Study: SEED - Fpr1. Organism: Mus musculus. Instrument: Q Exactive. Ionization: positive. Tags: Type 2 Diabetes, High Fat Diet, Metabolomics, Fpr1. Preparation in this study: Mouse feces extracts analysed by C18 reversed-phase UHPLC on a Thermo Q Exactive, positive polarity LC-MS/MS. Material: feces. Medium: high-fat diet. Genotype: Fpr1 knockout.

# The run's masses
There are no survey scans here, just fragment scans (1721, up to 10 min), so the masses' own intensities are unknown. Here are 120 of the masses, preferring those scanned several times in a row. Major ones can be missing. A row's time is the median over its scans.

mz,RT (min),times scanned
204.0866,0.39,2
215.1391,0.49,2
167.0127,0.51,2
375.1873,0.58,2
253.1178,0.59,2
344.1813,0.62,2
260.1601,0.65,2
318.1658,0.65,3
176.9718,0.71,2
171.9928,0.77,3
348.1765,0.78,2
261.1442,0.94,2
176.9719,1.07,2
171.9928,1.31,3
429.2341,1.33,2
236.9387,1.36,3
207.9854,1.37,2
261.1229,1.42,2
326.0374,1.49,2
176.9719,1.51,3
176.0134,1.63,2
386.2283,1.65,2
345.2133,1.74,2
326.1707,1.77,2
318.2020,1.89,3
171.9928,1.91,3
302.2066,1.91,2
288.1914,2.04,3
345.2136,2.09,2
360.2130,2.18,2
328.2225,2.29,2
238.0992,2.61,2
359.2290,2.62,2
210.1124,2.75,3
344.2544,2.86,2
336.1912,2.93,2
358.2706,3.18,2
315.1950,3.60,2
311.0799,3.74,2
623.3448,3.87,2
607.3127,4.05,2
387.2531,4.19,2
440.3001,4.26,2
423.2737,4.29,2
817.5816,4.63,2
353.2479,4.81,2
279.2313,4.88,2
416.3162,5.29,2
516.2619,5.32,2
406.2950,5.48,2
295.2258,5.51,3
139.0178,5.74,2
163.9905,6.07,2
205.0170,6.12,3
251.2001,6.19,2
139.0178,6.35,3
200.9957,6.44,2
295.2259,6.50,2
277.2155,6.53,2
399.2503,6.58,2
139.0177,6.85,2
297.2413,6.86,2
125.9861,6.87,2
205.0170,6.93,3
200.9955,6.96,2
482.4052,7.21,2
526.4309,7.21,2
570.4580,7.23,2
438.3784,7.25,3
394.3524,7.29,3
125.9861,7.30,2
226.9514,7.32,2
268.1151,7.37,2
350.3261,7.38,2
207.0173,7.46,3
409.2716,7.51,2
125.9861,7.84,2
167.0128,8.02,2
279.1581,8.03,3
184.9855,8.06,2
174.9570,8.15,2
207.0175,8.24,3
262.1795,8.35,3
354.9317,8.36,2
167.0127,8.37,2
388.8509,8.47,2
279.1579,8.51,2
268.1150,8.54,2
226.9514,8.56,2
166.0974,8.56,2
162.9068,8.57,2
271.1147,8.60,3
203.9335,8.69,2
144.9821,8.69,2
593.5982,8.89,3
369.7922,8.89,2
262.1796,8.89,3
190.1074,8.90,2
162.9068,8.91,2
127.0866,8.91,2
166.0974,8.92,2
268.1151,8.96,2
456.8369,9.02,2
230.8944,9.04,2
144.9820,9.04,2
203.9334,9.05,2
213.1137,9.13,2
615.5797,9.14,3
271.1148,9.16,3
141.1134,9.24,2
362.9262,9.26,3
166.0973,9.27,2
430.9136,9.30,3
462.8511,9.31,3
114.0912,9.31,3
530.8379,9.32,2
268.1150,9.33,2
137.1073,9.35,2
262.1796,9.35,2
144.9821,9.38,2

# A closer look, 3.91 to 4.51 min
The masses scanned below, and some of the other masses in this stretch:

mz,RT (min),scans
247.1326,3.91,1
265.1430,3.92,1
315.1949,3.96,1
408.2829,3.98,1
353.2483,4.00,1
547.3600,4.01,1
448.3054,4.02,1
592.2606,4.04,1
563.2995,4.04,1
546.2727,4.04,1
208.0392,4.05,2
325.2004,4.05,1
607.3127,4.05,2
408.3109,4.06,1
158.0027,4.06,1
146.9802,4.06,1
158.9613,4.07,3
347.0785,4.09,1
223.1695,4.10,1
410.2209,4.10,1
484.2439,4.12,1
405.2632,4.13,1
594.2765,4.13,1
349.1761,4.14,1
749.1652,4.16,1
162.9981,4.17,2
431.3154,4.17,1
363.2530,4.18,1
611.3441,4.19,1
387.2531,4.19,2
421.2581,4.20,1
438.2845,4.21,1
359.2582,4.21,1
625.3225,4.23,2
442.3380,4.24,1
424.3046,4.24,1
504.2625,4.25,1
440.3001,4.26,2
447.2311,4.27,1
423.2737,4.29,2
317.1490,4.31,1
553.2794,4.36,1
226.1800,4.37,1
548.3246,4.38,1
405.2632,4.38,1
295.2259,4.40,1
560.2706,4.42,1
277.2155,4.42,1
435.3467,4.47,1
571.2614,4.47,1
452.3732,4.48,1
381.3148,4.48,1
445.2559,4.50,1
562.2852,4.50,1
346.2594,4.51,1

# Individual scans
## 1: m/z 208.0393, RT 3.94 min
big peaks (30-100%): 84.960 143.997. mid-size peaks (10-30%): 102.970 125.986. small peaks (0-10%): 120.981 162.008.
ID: Likely calcium adduct ion: CaC7H10N3O2+.

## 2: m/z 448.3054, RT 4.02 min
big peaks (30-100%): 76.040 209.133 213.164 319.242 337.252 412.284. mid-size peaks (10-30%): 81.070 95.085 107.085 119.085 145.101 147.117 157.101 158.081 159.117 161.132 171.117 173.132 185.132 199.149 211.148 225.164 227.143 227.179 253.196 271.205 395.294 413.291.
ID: Ion formula C26H42NO5+; adduct and structure open. Likely class: Steroids and steroid derivatives.
Peak assignments: 76.040: C2H6NO2+ | 81.070: C6H9+ | 95.085: C7H11+ | 107.085: C8H11+ | 119.085: C9H11+ | 145.101: C11H13+ | 147.117: C11H15+ | 157.101: C12H13+ | 158.081: C7H12NO3+ | 159.117: C12H15+ | 161.132: C12H17+ | 171.117: C13H15+ | 173.132: C13H17+ | 185.132: C14H17+ | 199.149: C15H19+ | 209.133: C16H17+ | 211.148: C16H19+ | 213.164: C16H21+ | 225.164: C17H21+ | 227.143: C16H19O+ | 227.179: C17H23+ | 253.196: C19H25+ loss of C7H17NO5 | 271.205: C19H27O+ loss of C7H15NO4 | 319.242: C24H31+ | 337.252: C24H33O+ | 412.284: C26H38NO3+ loss of 2 H2O | 413.291: C26H39NO3+•

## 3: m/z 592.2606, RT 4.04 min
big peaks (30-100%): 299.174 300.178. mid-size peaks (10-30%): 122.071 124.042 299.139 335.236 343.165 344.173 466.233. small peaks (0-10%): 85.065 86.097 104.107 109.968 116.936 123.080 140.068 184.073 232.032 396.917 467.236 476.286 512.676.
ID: Ion formula probably C26H42NO14+. This spectrum alone may not be enough to confirm it.

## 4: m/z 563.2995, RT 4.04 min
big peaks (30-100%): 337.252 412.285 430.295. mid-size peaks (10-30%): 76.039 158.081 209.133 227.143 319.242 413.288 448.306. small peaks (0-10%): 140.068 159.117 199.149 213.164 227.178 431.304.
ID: Ion formula C26H47N2O9S+; adduct and structure open.

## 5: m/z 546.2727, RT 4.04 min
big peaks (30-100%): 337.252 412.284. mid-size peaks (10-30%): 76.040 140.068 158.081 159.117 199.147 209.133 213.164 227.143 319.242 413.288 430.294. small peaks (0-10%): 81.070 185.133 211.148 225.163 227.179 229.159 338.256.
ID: Ion formula C26H44NO9S+; adduct and structure open. Likely class: Steroids and steroid derivatives.
Peak assignments: 76.040: C2H6NO2+ | 81.070: C6H9+ | 158.081: C7H12NO3+ | 159.117: C12H15+ | 185.133: C14H17+ | 199.147: C15H19+ | 209.133: C16H17+ | 211.148: C16H19+ | 213.164: C16H21+ | 225.163: C17H21+ | 227.143: C16H19O+ | 227.179: C17H23+ | 229.159: C16H21O+ | 319.242: C24H31+ | 337.252: C24H33O+

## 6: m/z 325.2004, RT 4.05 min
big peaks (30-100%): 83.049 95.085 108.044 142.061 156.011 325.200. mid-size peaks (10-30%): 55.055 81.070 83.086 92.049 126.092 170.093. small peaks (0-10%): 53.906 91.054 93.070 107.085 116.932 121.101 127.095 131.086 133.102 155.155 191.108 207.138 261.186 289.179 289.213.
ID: Ion formula C18H29O5+; adduct and structure open. This scan alone may not settle the call.

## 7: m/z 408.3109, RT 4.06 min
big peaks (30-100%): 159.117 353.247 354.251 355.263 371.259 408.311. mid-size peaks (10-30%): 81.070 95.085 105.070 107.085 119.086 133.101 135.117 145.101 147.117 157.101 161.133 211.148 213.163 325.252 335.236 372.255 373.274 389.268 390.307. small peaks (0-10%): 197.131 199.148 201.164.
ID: Ion formula C24H42NO4+; adduct and structure open. Likely class: Steroids and steroid derivatives.
Peak assignments: 81.070: C6H9+ | 95.085: C7H11+ | 105.070: C8H9+ | 107.085: C8H11+ | 119.086: C9H11+ | 133.101: C10H13+ | 135.117: C10H15+ | 145.101: C11H13+ | 147.117: C11H15+ | 157.101: C12H13+ | 159.117: C12H15+ | 161.133: C12H17+ | 199.148: C15H19+ | 201.164: C15H21+ | 211.148: C16H19+ | 213.163: C16H21+ | 325.252: C23H33O+ | 355.263: C24H35O2+ loss of 2 H2O + NH3 | 373.274: C24H37O3+ loss of H2O + NH3 | 408.311: C24H42NO4+ precursor
Candidates for C24H38O4 [M+NH4]+, with the chance of each: Apocholic acid, CC(CCC(=O)O)C1CCC2=C3CCC4CC(O)CCC4(C)C3CC(O)C21C, p=0.22 | 7alpha-hydroxy-3-oxo-5beta-cholan-24-oate, CC(CCC(=O)O)C1CCC2C3C(O)CC4CC(=O)CCC4(C)C3CCC12C, p=0.16 | not listed, p=0.62

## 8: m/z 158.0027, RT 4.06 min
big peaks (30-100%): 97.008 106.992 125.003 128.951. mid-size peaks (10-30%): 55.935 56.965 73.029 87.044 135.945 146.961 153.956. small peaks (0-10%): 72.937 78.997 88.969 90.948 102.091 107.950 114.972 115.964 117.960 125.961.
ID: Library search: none. No formula scored well.

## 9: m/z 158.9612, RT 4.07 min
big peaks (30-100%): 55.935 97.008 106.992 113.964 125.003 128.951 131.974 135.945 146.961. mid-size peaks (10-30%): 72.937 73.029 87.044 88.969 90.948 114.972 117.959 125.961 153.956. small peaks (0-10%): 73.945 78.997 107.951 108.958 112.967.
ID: Likely inorganic or metal-containing ion.

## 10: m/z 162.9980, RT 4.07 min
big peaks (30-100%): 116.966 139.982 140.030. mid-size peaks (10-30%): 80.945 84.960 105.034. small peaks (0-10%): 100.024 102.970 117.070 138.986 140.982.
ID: Likely inorganic or metal-containing ion.

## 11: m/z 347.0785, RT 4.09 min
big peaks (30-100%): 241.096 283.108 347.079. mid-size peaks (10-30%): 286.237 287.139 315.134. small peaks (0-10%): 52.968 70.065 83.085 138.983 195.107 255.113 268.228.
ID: Ion formula C13H16N4NaO4S+; adduct and structure open. Another ion of the same compound would help confirm this.

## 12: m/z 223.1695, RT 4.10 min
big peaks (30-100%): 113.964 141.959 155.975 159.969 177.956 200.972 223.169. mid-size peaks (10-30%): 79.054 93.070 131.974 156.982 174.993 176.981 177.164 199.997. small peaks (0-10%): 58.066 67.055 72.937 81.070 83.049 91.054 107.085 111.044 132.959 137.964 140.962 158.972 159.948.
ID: Ion formula C14H23O2+; adduct and structure open. This scan alone may not settle the call. Much of the strong signal is not assigned to this ion.

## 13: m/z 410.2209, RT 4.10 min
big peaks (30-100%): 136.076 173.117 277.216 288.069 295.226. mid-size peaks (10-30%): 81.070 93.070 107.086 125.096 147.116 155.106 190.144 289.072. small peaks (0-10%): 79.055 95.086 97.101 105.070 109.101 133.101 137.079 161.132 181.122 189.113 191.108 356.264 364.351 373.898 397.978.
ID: Ion formula probably C18H36NO7S+. This scan alone may not settle the call.
Peak assignments: 79.055: C6H7+ | 81.070: C6H9+ | 93.070: C7H9+ | 95.086: C7H11+ | 97.101: C7H13+ | 105.070: C8H9+ | 107.086: C8H11+ | 109.101: C8H13+ | 125.096: C8H13O+ | 133.101: C10H13+ | 147.116: C11H15+ | 155.106: C9H15O2+ | 161.132: C12H17+ | 173.117: C9H17O3+ | 181.122: C11H17O2+ | 190.144: C9H20NO3+

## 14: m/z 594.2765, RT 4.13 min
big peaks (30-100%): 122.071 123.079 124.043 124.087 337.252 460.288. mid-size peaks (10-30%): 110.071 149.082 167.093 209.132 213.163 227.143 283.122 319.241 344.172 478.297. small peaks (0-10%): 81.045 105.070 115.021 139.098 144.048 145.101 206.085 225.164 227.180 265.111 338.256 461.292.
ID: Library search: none. No formula scored well. Low-mass fragments fit 167.093 C7H11N4O+, 149.082 C7H9N4+, 145.101 C11H13+, 124.087 C6H10N3+, 122.071 C6H8N3+, 110.071 C5H8N3+, 105.070 C8H9+, 81.045 C4H5N2+. Commonly read as 110.071 (histidine immonium), though other structures fit.

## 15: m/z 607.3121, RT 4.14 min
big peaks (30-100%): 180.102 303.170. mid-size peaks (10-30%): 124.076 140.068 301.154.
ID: Ion formula probably C33H43N4O7+. Likely class: Tetrapyrroles and derivatives.
Peak assignments: 124.076: C7H10NO+ | 180.102: C10H14NO2+ | 301.154: C17H21N2O3+ | 303.170: C17H23N2O3+

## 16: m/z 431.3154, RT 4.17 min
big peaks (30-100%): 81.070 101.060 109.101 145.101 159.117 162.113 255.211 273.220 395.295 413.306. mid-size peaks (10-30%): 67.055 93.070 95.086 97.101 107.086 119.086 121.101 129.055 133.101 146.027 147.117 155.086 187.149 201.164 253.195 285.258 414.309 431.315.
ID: Ion formula C27H43O4+; adduct and structure open.
Peak assignments: 67.055: C5H7+ | 81.070: C6H9+ | 93.070: C7H9+ | 95.086: C7H11+ | 97.101: C7H13+ | 101.060: C5H9O2+ | 107.086: C8H11+ | 109.101: C8H13+ | 119.086: C9H11+ | 121.101: C9H13+ | 129.055: C6H9O3+ | 133.101: C10H13+ | 145.101: C11H13+ | 147.117: C11H15+ | 155.086: C12H11+ | 159.117: C12H15+ | 187.149: C14H19+ | 201.164: C15H21+ | 253.195: C19H25+ loss of C8H18O4 | 255.211: C19H27+ loss of C8H16O4 | 273.220: C19H29O+ loss of C8H14O3 | 285.258: C21H33+ loss of C6H10O4 | 395.295: C27H39O2+ loss of 2 H2O | 413.306: C27H41O3+ loss of H2O | 431.315: C27H43O4+ precursor

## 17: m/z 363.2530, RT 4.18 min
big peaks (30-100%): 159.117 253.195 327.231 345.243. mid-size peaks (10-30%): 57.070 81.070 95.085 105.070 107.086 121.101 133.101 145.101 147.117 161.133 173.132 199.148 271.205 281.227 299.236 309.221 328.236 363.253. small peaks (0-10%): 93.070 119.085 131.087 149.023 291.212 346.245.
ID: Level 3: related to the [M+H-H2O]+ ion of aphidicolin, CC1(CO)C(O)CCC2(C)C1CCC1CC3CC12CCC3(O)CO, with +C2H2O (+42.0106 Da). That gives C22H35O4+. The scaffold is a hypothesis.
Peak assignments: 81.070: C6H9+ | 93.070: C7H9+ | 95.085: C7H11+ | 105.070: C8H9+ | 107.086: C8H11+ | 119.085: C9H11+ | 121.101: C9H13+ | 133.101: C10H13+ | 145.101: C11H13+ | 147.117: C11H15+ | 159.117: C12H15+ | 161.133: C12H17+ | 173.132: C13H17+ loss of C9H18O4 | 199.148: C15H19+ loss of C7H16O4 | 299.236: C21H31O+ loss of CH2O2 + H2O | 309.221: C22H29O+ loss of 3 H2O | 327.231: C22H31O2+ loss of 2 H2O | 345.243: C22H33O3+ loss of H2O | 363.253: C22H35O4+ precursor

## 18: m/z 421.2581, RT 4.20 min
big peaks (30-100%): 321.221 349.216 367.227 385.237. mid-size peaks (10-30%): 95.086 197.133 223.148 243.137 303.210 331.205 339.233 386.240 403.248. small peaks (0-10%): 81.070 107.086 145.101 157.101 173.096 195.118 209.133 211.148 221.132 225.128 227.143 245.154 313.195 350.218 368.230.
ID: Ion formula C24H37O6+; adduct and structure open. Likely class: Steroids and steroid derivatives.
Peak assignments: 81.070: C6H9+ | 95.086: C7H11+ | 107.086: C8H11+ | 145.101: C11H13+ | 157.101: C12H13+ | 173.096: C12H13O+ | 197.133: C15H17+ | 209.133: C16H17+ | 211.148: C16H19+ | 221.132: C17H17+ | 223.148: C17H19+ | 225.128: C16H17O+ | 227.143: C16H19O+ loss of C8H18O5 | 243.137: C16H19O2+ loss of C8H18O4 | 245.154: C16H21O2+ loss of C8H16O4 | 303.210: C23H27+ | 321.221: C23H29O+ | 331.205: C24H27O+ | 339.233: C23H31O2+ | 349.216: C24H29O2+ | 367.227: C24H31O3+ loss of 3 H2O | 385.237: C24H33O4+ loss of 2 H2O | 403.248: C24H35O5+ loss of H2O

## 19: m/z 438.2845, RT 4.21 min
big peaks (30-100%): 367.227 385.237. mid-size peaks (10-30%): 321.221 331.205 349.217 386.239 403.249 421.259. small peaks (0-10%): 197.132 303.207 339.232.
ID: Ion C24H40NO6+, likely [M+NH4]+ of C24H36O6; structure open. Likely class: Steroids and steroid derivatives.
Peak assignments: 197.132: C15H17+ | 321.221: C23H29O+ | 339.232: C23H31O2+ | 349.217: C24H29O2+ | 367.227: C24H31O3+ | 385.237: C24H33O4+ loss of 2 H2O + NH3 | 403.249: C24H35O5+ loss of H2O + NH3 | 421.259: C24H37O6+ loss of NH3

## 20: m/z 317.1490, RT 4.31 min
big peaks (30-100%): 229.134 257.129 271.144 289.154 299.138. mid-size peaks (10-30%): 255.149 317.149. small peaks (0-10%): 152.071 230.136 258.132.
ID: Ion C17H21N2O4+, likely [M+H]+ of C17H20N2O4; structure open.
Peak assignments: 152.071: C8H10NO2+ loss of C9H11NO2 | 229.134: C14H17N2O+ loss of C3H4O3 | 255.149: C16H19N2O+ loss of CH2O3 | 257.129: C15H17N2O2+ loss of C2H4O2 | 271.144: C16H19N2O2+ loss of CH2O2 | 289.154: C16H21N2O3+ loss of CO | 299.138: C17H19N2O3+ loss of H2O | 317.149: C17H21N2O4+ precursor
Candidates for C17H20N2O4 [M+H]+, with the chance of each: CCC1=C(C)C(=O)NC1=Cc1[nH]c(C=O)c(CCC(=O)O)c1C (in silico), p=0.11 | CCC1=C(C)C(=Cc2[nH]c(C=O)c(CCC(=O)O)c2C)NC1=O (in silico), p=0.05 | not listed, p=0.84

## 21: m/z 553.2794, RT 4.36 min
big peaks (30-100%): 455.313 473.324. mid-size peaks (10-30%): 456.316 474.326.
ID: Ion C27H46NaO8S+, likely [M+Na]+ of C27H46O8S; structure open. Likely class: Steroids and steroid derivatives.
Peak assignments: 455.313: C27H44NaO4+ loss of H2O4S | 473.324: C27H46NaO5+ loss of SO3

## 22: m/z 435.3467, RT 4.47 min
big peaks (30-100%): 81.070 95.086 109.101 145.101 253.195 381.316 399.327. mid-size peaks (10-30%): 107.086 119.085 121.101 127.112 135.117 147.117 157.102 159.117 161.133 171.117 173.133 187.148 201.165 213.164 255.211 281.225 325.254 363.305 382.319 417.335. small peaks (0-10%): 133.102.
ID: Ion formula C27H47O4+; adduct and structure open. Likely class: Steroids and steroid derivatives.
Peak assignments: 81.070: C6H9+ | 95.086: C7H11+ | 107.086: C8H11+ | 109.101: C8H13+ | 119.085: C9H11+ | 121.101: C9H13+ | 127.112: C8H15O+ | 133.102: C10H13+ | 135.117: C10H15+ | 145.101: C11H13+ | 147.117: C11H15+ | 157.102: C12H13+ | 159.117: C12H15+ | 161.133: C12H17+ | 171.117: C13H15+ | 173.133: C13H17+ | 187.148: C14H19+ | 213.164: C16H21+ | 363.305: C27H39+ | 381.316: C27H41O+ loss of 3 H2O | 399.327: C27H43O2+ loss of 2 H2O | 417.335: C27H45O3+ loss of H2O

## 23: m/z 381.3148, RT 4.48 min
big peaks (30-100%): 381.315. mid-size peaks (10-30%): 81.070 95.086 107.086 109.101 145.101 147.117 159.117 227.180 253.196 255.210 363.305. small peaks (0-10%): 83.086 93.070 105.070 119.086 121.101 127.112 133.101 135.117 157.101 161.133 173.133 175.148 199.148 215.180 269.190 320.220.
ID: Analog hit: 24-oxocholesterol (LMST01010133) | CC(C)C(=O)CCC(C)C1CCC2C3CC=C4CC(O)CCC4(C)C3CCC12C | [M+H-H2O]+ | delta -2.0157 | -H2. Ion formula C27H41O+. The scaffold is a hypothesis.
Peak assignments: 81.070: C6H9+ | 83.086: C6H11+ | 93.070: C7H9+ | 95.086: C7H11+ | 105.070: C8H9+ | 107.086: C8H11+ | 109.101: C8H13+ | 119.086: C9H11+ | 121.101: C9H13+ | 127.112: C8H15O+ | 133.101: C10H13+ | 135.117: C10H15+ | 145.101: C11H13+ | 147.117: C11H15+ | 157.101: C12H13+ | 159.117: C12H15+ | 161.133: C12H17+ | 173.133: C13H17+ | 175.148: C13H19+ | 199.148: C15H19+ loss of C12H22O | 215.180: C16H23+ loss of C11H18O | 227.180: C17H23+ loss of C10H18O | 253.196: C19H25+ loss of C8H16O | 255.210: C19H27+ loss of C8H14O | 363.305: C27H39+ loss of H2O | 381.315: C27H41O+ precursor

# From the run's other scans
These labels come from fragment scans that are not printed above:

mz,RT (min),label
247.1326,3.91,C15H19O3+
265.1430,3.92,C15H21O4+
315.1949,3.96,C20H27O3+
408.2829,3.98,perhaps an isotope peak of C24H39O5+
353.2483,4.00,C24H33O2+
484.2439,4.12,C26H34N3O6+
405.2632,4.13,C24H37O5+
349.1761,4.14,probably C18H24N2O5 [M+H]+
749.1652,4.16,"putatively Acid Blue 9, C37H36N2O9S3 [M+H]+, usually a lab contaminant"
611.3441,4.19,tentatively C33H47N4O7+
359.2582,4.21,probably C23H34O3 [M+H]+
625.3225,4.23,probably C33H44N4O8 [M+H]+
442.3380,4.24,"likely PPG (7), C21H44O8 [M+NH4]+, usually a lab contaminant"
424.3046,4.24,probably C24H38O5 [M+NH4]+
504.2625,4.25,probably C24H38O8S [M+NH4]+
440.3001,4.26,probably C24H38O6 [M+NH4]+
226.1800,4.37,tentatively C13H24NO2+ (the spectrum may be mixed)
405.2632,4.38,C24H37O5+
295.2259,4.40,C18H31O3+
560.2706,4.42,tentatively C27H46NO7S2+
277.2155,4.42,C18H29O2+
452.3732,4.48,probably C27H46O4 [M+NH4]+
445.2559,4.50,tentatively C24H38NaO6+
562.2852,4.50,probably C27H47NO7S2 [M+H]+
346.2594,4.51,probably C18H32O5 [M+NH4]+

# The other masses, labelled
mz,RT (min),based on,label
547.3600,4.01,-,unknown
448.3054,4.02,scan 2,C26H42NO5+
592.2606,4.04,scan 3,tentatively C26H42NO14+
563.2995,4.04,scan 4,probably C26H47N2O9S+
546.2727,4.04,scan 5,C26H44NO9S+
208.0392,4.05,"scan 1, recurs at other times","probably a calcium adduct ion (perhaps background, or a peak's tail)"
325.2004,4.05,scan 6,probably C18H29O5+
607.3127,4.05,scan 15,tentatively C33H43N4O7+
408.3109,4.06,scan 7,C24H42NO4+
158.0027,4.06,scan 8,unknown
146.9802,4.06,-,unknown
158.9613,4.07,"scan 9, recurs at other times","probably an inorganic or metal-containing ion (perhaps background, or a peak's tail)"
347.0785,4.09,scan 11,probably C13H16N4NaO4S+
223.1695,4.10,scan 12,probably C14H23O2+ (the spectrum may be mixed)
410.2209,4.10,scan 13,tentatively C18H36NO7S+
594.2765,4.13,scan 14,unknown
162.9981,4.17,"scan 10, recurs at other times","probably an inorganic or metal-containing ion (perhaps background, or a peak's tail)"
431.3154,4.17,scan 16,C27H43O4+
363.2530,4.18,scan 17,C22H35O4+
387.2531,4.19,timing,probably [M+H-2H2O]+ of the molecule that gives 440.3001 (C24H38O6)
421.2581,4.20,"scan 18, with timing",probably [M+H]+ of the molecule that gives 438.2845 (C24H36O6)
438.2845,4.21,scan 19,probably C24H36O6 [M+NH4]+
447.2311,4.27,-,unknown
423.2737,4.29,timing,probably [M+H]+ of the molecule that gives 440.3001 (C24H38O6)
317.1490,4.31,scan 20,probably C17H20N2O4 [M+H]+
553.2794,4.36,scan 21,probably C27H46O8S [M+Na]+
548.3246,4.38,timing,probably [M+NH4]+ of the molecule that gives 553.2794 (C27H46O8S)
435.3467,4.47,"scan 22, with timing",probably [M+H]+ of the molecule that gives 452.3732 (C27H46O4)
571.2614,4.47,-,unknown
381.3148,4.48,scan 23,C27H41O+

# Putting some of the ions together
- At 4.21 min, 2 masses probably come from one molecule, C24H36O6: 438.2845 [M+NH4]+ and 421.2581 [M+H]+.
- At 4.26 min, 3 masses probably come from one molecule, C24H38O6: 440.3001 [M+NH4]+, 423.2737 [M+H]+ and 387.2531 [M+H-2H2O]+.
- At 4.36 min, 2 masses probably come from one molecule, C27H46O8S: 553.2794 [M+Na]+ and 548.3246 [M+NH4]+.
- At 4.48 min, 2 masses probably come from one molecule, C27H46O4: 452.3732 [M+NH4]+ and 435.3467 [M+H]+.